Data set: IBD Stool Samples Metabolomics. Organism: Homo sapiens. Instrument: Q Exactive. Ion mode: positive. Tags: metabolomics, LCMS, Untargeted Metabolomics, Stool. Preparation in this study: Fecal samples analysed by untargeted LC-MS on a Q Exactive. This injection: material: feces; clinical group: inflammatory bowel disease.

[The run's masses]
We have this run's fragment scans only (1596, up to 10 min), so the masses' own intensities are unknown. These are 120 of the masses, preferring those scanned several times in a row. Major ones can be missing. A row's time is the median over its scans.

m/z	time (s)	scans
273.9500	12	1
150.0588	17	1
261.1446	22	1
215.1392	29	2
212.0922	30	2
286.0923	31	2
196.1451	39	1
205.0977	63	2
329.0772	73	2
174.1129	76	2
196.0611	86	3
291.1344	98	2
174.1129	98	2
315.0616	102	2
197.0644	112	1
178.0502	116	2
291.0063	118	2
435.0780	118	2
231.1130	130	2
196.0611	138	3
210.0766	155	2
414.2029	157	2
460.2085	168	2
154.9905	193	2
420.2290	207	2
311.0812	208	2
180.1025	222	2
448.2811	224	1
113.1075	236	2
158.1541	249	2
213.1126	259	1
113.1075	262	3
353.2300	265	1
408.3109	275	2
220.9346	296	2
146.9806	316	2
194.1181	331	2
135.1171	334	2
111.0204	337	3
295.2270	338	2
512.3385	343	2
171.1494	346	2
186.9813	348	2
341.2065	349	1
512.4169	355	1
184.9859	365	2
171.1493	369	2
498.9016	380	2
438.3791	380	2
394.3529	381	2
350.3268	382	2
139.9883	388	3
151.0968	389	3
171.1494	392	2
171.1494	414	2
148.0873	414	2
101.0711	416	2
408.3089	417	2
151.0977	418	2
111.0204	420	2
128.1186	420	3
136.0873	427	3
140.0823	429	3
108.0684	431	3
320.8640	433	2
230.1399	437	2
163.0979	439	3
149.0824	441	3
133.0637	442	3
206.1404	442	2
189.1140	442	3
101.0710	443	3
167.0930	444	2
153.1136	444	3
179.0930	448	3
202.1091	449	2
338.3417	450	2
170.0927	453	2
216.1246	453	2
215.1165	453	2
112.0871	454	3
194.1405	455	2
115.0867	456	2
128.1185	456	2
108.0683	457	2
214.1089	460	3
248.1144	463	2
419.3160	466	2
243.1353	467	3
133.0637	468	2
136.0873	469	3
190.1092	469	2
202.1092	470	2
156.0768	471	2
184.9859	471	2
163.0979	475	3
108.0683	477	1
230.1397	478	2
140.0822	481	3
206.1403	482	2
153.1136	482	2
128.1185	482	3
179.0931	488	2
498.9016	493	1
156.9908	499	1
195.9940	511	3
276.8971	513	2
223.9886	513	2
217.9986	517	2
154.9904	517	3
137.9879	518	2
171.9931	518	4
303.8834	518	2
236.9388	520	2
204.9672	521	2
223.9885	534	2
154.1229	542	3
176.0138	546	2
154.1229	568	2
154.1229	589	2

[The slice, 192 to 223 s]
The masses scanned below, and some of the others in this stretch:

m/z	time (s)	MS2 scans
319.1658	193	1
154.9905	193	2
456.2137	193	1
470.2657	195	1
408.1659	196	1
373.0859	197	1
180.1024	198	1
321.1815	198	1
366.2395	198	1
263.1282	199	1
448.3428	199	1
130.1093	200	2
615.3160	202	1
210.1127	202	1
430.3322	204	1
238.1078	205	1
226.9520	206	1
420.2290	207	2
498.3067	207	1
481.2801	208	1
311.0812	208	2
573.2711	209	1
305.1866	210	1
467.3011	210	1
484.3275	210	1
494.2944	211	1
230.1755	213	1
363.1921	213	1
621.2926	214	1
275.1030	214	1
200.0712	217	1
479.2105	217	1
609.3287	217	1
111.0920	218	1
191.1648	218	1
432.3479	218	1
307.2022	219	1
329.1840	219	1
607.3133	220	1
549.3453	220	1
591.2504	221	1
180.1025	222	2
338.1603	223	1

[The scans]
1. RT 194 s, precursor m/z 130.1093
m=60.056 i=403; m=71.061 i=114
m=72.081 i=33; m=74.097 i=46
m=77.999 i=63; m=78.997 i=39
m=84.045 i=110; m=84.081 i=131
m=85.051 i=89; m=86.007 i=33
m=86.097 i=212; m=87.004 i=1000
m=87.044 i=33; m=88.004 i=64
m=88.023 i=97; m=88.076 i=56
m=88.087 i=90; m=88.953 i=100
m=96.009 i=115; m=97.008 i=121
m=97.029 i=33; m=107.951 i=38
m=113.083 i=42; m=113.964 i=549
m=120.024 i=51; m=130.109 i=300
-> Likely formula C4H11N5 ([M+H]+, ion C4H12N5+). Much of the strong signal is not assigned to this ion.

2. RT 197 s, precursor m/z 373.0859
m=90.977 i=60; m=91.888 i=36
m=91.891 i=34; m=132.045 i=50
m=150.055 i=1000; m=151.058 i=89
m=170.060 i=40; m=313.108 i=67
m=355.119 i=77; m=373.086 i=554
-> [M+H]+ of C18H16N2O5S, probably O=C1NC(=O)C(Cc2ccc(OCCc3ccc(C(=O)O)cn3)cc2)S1. Likely class: Phenol ethers.
Ranked candidates for C18H16N2O5S [M+H]+: O=C1NC(=O)C(Cc2ccc(OCCc3ccc(C(=O)O)cn3)cc2)S1, p=0.75; none of these, p=0.25
Fragment ions: 132.045 = C8H6NO+; 150.055 = C8H8NO2+; 170.060 = C11H8NO+; 313.108 = C18H17O5+ (loss of N2S); 373.086 = precursor

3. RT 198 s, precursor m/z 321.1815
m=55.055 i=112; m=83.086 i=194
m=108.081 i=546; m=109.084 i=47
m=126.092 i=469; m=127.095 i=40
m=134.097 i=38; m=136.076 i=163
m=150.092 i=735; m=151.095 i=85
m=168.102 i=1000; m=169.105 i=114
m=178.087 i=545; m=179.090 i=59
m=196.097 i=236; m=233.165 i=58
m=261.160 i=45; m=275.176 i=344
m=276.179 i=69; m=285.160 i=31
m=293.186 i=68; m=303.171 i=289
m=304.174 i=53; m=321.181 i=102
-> Ion formula C17H25N2O4+; adduct and structure open.
Fragment ions: 55.055 = C4H7+; 83.086 = C6H11+; 108.081 = C7H10N+; 126.092 = C7H12NO+ (loss of C10H13NO3); 136.076 = C8H10NO+ (loss of C9H15NO3); 150.092 = C9H12NO+ (loss of C8H13NO3); 168.102 = C9H14NO2+ (loss of C8H11NO2); 178.087 = C10H12NO2+ (loss of C7H13NO2); 196.097 = C10H14NO3+ (loss of C7H11NO); 233.165 = C14H21N2O+ (loss of C3H4O3); 261.160 = C15H21N2O2+ (loss of C2H4O2); 275.176 = C16H23N2O2+ (loss of CH2O2); 293.186 = C16H25N2O3+ (loss of CO); 303.171 = C17H23N2O3+ (loss of H2O); 321.181 = precursor

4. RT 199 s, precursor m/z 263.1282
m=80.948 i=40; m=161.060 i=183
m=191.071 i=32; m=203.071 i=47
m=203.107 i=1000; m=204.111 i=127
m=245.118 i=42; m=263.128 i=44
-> Ion formula C15H19O4+; adduct and structure open.
Fragment ions: 161.060 = C10H9O2+ (loss of C5H10O2); 203.071 = C12H11O3+ (loss of C3H8O); 203.107 = C13H15O2+ (loss of C2H4O2); 245.118 = C15H17O3+ (loss of H2O); 263.128 = precursor

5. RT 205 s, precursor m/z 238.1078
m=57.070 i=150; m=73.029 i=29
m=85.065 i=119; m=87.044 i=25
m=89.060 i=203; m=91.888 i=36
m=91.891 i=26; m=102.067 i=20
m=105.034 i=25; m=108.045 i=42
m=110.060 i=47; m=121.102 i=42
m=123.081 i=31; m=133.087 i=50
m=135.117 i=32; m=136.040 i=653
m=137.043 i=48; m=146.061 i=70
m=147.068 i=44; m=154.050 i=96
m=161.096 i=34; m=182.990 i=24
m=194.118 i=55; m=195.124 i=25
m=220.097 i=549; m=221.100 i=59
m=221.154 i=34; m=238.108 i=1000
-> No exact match. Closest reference: N-Acetyl Mesalazine, CC(=O)Nc1ccc(O)c(C(=O)O)c1 ([M+H]+ 196.0604), shifted by +42.0470 (+C3H6). Ion C12H16NO4+, neutral C12H15NO4. The formula is firmer than the structure.
Fragment ions: 108.045 = C6H6NO+ (loss of C6H10O3); 136.040 = C7H6NO2+ (loss of C5H10O2); 154.050 = C7H8NO3+ (loss of C5H8O); 194.118 = C11H16NO2+ (loss of CO2); 220.097 = C12H14NO3+ (loss of H2O); 238.108 = precursor

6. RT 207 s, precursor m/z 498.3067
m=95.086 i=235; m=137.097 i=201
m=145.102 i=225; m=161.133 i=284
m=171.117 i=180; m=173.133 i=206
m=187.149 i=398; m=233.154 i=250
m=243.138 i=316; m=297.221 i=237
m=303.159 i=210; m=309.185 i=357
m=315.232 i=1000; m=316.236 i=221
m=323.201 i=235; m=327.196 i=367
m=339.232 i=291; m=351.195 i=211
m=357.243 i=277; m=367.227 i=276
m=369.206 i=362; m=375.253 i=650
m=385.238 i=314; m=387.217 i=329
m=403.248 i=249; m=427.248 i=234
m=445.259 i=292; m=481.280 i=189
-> Likely formula C26H40O8 ([M+NH4]+, ion C26H44NO8+).
Fragment ions: 95.086 = C7H11+; 137.097 = C9H13O+; 145.102 = C11H13+; 161.133 = C12H17+; 171.117 = C13H15+; 173.133 = C13H17+; 187.149 = C14H19+; 233.154 = C15H21O2+; 243.138 = C16H19O2+; 315.232 = C21H31O2+ (loss of C5H13NO6); 339.232 = C23H31O2+; 351.195 = C23H27O3+; 357.243 = C23H33O3+; 367.227 = C24H31O3+; 369.206 = C23H29O4+; 375.253 = C23H35O4+ (loss of C3H9NO4); 385.238 = C24H33O4+; 387.217 = C23H31O5+; 403.248 = C24H35O5+; 427.248 = C26H35O5+; 445.259 = C26H37O6+ (loss of 2 H2O + NH3); 481.280 = C26H41O8+ (loss of NH3)

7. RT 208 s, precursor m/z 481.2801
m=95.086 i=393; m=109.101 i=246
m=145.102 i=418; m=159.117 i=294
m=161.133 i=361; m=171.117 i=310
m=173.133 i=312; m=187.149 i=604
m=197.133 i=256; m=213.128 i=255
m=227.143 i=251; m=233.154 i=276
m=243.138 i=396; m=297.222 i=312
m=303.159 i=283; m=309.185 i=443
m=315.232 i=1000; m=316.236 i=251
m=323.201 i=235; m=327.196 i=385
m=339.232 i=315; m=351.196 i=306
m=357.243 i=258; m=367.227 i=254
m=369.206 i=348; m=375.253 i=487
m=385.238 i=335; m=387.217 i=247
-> Appears at about the same time as scan 6, and together they fit one molecule, C26H40O8, as [M+NH4]+ there and [M+H]+ here. That would make the ion C26H41O8+.
Fragment ions: 95.086 = C7H11+; 109.101 = C8H13+; 145.102 = C11H13+; 159.117 = C12H15+; 161.133 = C12H17+; 171.117 = C13H15+; 173.133 = C13H17+; 187.149 = C14H19+; 197.133 = C15H17+; 213.128 = C15H17O+; 227.143 = C16H19O+; 233.154 = C15H21O2+; 243.138 = C16H19O2+; 297.222 = C21H29O+ (loss of C5H12O7); 303.159 = C18H23O4+ (loss of C8H18O4); 315.232 = C21H31O2+ (loss of C5H10O6); 339.232 = C23H31O2+; 351.196 = C23H27O3+; 357.243 = C23H33O3+ (loss of C3H8O5); 367.227 = C24H31O3+; 369.206 = C23H29O4+; 375.253 = C23H35O4+ (loss of C3H6O4); 385.238 = C24H33O4+; 387.217 = C23H31O5+

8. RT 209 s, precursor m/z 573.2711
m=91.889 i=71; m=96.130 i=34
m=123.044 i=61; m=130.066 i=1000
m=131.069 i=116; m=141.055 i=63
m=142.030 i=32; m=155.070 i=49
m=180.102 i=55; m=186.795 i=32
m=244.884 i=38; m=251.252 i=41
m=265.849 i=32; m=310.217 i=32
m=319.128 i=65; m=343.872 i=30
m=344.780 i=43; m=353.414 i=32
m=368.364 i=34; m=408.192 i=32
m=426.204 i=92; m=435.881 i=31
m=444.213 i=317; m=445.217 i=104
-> Tentative composition C32H37N4O6+.
Fragment ions: 123.044 = C7H7O2+; 130.066 = C9H8N+; 141.055 = C7H9O3+; 155.070 = C8H11O3+; 180.102 = C10H14NO2+; 319.128 = C16H19N2O5+; 426.204 = C23H28N3O5+ (loss of C9H9NO); 444.213 = C23H30N3O6+ (loss of C9H7N)

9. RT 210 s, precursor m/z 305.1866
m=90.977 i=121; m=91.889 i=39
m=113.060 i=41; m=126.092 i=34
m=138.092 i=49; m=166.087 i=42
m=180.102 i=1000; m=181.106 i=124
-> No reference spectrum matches. Ranked ion formulas (unconfirmed): C17H25N2O3+ 0.20.

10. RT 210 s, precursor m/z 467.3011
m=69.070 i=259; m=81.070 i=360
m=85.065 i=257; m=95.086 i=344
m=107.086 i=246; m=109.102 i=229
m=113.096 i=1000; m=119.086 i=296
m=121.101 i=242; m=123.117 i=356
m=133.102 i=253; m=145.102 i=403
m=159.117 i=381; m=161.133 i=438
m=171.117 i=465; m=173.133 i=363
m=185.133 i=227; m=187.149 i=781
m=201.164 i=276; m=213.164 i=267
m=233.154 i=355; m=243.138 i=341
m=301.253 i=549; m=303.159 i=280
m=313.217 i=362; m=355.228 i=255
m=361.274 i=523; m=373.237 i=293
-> Ion formula C26H43O7+; adduct and structure open.
Fragment ions: 69.070 = C5H9+; 81.070 = C6H9+; 85.065 = C5H9O+; 95.086 = C7H11+; 107.086 = C8H11+; 109.102 = C8H13+; 113.096 = C7H13O+; 119.086 = C9H11+; 121.101 = C9H13+; 123.117 = C9H15+; 133.102 = C10H13+; 145.102 = C11H13+; 159.117 = C12H15+; 161.133 = C12H17+; 171.117 = C13H15+; 173.133 = C13H17+; 185.133 = C14H17+; 187.149 = C14H19+; 201.164 = C15H21+; 213.164 = C16H21+; 233.154 = C15H21O2+; 243.138 = C16H19O2+; 301.253 = C21H33O+ (loss of C5H10O6); 355.228 = C23H31O3+; 361.274 = C23H37O3+ (loss of C3H6O4); 373.237 = C23H33O4+

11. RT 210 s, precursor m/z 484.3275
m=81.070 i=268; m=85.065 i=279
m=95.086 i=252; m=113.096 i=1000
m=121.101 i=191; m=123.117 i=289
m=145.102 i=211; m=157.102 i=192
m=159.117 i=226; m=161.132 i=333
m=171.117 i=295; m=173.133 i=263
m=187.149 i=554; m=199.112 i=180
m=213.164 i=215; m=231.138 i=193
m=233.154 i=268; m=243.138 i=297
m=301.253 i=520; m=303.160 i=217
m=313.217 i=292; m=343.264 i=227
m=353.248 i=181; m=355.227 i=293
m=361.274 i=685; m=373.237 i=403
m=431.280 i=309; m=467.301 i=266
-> Tentative composition C26H46NO7+.
Fragment ions: 81.070 = C6H9+; 85.065 = C5H9O+; 95.086 = C7H11+; 113.096 = C7H13O+; 121.101 = C9H13+; 123.117 = C9H15+; 145.102 = C11H13+; 157.102 = C12H13+; 159.117 = C12H15+; 161.132 = C12H17+; 171.117 = C13H15+; 173.133 = C13H17+; 187.149 = C14H19+; 199.112 = C14H15O+; 213.164 = C16H21+; 231.138 = C15H19O2+; 233.154 = C15H21O2+; 243.138 = C16H19O2+; 301.253 = C21H33O+ (loss of C5H13NO6); 343.264 = C23H35O2+; 353.248 = C24H33O2+; 355.227 = C23H31O3+; 361.274 = C23H37O3+ (loss of C3H9NO4); 373.237 = C23H33O4+; 431.280 = C26H39O5+ (loss of 2 H2O + NH3); 467.301 = C26H43O7+ (loss of NH3)

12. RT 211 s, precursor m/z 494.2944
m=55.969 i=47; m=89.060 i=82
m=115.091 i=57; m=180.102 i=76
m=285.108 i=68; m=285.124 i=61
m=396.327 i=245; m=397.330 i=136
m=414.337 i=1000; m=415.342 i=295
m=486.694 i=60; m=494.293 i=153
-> Likely formula C27H43NO5S ([M+H]+, ion C27H44NO5S+).
Fragment ions: 180.102 = C10H14NO2+; 396.327 = C27H42NO+ (loss of H2O4S); 414.337 = C27H44NO2+ (loss of SO3); 494.293 = precursor

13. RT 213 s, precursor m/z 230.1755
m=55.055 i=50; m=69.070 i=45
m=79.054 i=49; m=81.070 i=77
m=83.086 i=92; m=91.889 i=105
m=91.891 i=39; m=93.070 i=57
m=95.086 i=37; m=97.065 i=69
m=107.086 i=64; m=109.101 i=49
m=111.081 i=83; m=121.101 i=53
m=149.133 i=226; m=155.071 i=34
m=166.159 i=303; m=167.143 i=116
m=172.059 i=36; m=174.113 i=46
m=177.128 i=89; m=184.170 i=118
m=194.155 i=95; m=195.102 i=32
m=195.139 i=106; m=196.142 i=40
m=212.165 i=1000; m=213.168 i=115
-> Likely formula C12H23NO3 ([M+H]+, ion C12H24NO3+). Likely class: Fatty Acyls.
Ranked candidates for C12H23NO3 [M+H]+: 12-amino-12-oxododecanoic acid, NC(=O)CCCCCCCCCCC(=O)O (in silico), p=0.21; none of these, p=0.79
Fragment ions: 55.055 = C4H7+ (loss of C8H17NO3); 69.070 = C5H9+ (loss of C7H15NO3); 79.054 = C6H7+; 81.070 = C6H9+ (loss of C6H15NO3); 83.086 = C6H11+ (loss of C6H13NO3); 93.070 = C7H9+; 97.065 = C6H9O+ (loss of C6H15NO2); 107.086 = C8H11+; 109.101 = C8H13+ (loss of C4H11NO3); 111.081 = C7H11O+ (loss of C5H13NO2); 121.101 = C9H13+; 149.133 = C11H17+; 166.159 = C11H20N+ (loss of CH2O2 + H2O); 167.143 = C11H19O+ (loss of CH5NO2); 174.113 = C8H16NO3+ (loss of C4H8); 177.128 = C12H17O+ (loss of 2 H2O + NH3); 184.170 = C11H22NO+ (loss of CH2O2); 194.155 = C12H20NO+ (loss of 2 H2O); 195.139 = C12H19O2+ (loss of H2O + NH3); 212.165 = C12H22NO2+ (loss of H2O)

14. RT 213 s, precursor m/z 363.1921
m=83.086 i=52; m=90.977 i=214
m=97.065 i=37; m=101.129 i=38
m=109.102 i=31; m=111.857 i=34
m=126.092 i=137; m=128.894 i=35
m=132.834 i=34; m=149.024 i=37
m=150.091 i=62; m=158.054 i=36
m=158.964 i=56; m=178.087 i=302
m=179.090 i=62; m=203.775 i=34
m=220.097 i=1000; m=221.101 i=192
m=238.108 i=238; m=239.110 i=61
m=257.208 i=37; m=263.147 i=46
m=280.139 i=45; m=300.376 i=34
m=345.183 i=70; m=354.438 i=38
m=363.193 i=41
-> Tentative composition C19H27N2O5+. This scan alone may not settle the call.
Fragment ions: 83.086 = C6H11+; 126.092 = C7H12NO+; 150.091 = C9H12NO+; 178.087 = C10H12NO2+ (loss of C9H15NO3); 220.097 = C12H14NO3+ (loss of C7H13NO2); 238.108 = C12H16NO4+ (loss of C7H11NO); 345.183 = C19H25N2O4+ (loss of H2O); 363.193 = precursor

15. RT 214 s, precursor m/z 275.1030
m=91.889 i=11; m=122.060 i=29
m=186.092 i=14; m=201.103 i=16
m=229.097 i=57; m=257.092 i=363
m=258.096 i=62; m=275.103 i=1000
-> Likely formula C14H14N2O4 ([M+H]+, ion C14H15N2O4+).
Fragment ions: 122.060 = C7H8NO+ (loss of C7H7NO3); 201.103 = C12H13N2O+ (loss of C2H2O3); 229.097 = C13H13N2O2+ (loss of CH2O2); 257.092 = C14H13N2O3+ (loss of H2O); 275.103 = precursor

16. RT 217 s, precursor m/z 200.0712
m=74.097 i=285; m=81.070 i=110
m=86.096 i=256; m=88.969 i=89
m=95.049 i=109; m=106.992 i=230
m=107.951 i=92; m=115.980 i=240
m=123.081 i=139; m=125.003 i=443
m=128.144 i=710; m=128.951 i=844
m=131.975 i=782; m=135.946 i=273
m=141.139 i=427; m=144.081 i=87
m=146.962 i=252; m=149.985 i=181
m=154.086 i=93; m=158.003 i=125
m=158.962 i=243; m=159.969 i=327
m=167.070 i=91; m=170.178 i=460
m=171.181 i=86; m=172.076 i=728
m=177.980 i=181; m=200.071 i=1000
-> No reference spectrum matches. Formula: undetermined. Losses from the precursor: CO to 172.076. Fragments with one fitting formula: 144.081 C10H10N+, 123.081 C8H11O+.

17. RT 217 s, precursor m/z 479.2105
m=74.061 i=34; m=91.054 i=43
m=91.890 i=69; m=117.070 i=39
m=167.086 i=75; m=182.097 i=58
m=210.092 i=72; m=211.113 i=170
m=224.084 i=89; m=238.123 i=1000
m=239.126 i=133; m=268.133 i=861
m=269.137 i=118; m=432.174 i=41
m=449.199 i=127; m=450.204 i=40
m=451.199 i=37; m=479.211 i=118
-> Likely formula C28H31ClN2O3 ([M+H]+, ion C28H32ClN2O3+).
Fragment ions: 91.054 = C7H7+; 167.086 = C13H11+; 182.097 = C13H12N+; 210.092 = C14H12NO+; 211.113 = C15H15O+; 224.084 = C12H15ClNO+; 238.123 = C16H16NO+; 268.133 = C17H18NO2+; 432.174 = C27H27ClNO2+ (loss of CH5NO); 449.199 = C27H30ClN2O2+ (loss of CH2O); 479.211 = precursor

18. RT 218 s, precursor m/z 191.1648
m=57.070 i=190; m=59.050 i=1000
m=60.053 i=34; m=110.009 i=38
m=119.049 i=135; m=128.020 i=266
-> Likely formula C10H22O3 ([M+H]+, ion C10H23O3+).
Ranked candidates for C10H22O3 [M+H]+: 1-(1-butoxypropan-2-yloxy)propan-2-ol, CCCCOCC(C)OCC(C)O, p=0.27; 2-(2-butoxypropoxy)propan-1-ol, CCCCOC(C)COC(C)CO, p=0.05; 3-(3-butoxypropoxy)propan-1-ol, CCCCOCCCOCCCO (in silico), p=0.03; 1-(2-butoxypropoxy)propan-2-ol, CCCCOC(C)COCC(C)O, p=0.03; none of these, p=0.62
Fragment ions: 57.070 = C4H9+ (loss of C6H14O3); 59.050 = C3H7O+ (loss of C7H16O2)

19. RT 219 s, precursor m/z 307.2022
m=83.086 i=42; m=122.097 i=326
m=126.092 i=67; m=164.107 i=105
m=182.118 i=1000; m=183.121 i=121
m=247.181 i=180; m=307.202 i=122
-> Tentative composition C17H27N2O3+.
Fragment ions: 83.086 = C6H11+; 122.097 = C8H12N+ (loss of C9H15NO3); 126.092 = C7H12NO+ (loss of C10H15NO2); 164.107 = C10H14NO+ (loss of C7H13NO2); 182.118 = C10H16NO2+ (loss of C7H11NO); 247.181 = C15H23N2O+ (loss of C2H4O2); 307.202 = precursor

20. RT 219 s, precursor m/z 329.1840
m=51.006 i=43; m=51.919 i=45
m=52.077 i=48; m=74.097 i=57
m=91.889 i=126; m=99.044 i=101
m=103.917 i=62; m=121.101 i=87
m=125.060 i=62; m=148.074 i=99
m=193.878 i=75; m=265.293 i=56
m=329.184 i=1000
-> Tentative composition C17H26N2NaO3+. This ion alone may not settle the call.

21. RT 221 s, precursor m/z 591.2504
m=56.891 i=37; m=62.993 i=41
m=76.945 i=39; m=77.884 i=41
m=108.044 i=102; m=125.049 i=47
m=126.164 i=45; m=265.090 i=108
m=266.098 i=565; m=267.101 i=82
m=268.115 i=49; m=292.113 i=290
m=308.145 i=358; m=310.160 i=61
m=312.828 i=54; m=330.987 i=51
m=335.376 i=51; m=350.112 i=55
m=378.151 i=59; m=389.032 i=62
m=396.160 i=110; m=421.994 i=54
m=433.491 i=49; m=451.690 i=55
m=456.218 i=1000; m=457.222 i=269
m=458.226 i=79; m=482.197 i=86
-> Likely formula C33H35FN2O7 ([M+H]+, ion C33H36FN2O7+). Likely class: Pyrroles.
Fragment ions: 108.044 = C6H6NO+; 265.090 = C17H12FNO+•; 268.115 = C17H15FNO+; 378.151 = C23H21FNO3+

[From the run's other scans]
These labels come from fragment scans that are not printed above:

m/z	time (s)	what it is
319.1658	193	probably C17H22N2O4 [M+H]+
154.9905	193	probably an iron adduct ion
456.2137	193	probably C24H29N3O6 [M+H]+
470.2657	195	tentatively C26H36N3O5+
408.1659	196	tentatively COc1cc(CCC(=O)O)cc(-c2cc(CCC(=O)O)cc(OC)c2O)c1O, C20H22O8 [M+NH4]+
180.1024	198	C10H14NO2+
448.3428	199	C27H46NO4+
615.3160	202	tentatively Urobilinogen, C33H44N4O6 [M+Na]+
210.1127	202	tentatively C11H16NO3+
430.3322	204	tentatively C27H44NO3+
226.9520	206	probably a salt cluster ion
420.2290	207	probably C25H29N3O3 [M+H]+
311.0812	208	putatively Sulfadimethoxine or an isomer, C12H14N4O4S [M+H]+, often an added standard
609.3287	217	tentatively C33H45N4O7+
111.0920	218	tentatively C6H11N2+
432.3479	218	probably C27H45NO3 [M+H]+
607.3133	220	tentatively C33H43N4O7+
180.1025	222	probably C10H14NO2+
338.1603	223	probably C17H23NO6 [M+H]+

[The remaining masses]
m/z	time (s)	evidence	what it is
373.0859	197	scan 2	likely O=C1NC(=O)C(Cc2ccc(OCCc3ccc(C(=O)O)cn3)cc2)S1, C18H16N2O5S [M+H]+
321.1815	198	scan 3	C17H25N2O4+
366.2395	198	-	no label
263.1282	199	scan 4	C15H19O4+
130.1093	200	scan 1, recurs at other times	probably C4H11N5 [M+H]+ (the spectrum may be mixed) (perhaps background, or a peak's tail)
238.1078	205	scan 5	probably C12H15NO4 [M+H]+
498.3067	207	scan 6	probably C26H40O8 [M+NH4]+
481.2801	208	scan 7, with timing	probably [M+H]+ of the molecule that gives 498.3067 (C26H40O8)
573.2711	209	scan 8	tentatively C32H37N4O6+
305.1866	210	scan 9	no label
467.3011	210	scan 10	C26H43O7+
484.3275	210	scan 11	tentatively C26H46NO7+
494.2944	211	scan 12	probably C27H43NO5S [M+H]+
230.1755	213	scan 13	probably C12H23NO3 [M+H]+
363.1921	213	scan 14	tentatively C19H27N2O5+
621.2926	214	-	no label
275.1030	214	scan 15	probably C14H14N2O4 [M+H]+
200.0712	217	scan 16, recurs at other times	no label (perhaps background, or a peak's tail)
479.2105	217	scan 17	probably C28H31ClN2O3 [M+H]+
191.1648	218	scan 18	probably C10H22O3 [M+H]+
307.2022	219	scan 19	tentatively C17H27N2O3+
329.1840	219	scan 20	tentatively C17H26N2NaO3+
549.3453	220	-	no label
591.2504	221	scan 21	probably C33H35FN2O7 [M+H]+

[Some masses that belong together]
- At 207 s, 2 masses probably come from one molecule, C26H40O8: 498.3067 [M+NH4]+ and 481.2801 [M+H]+.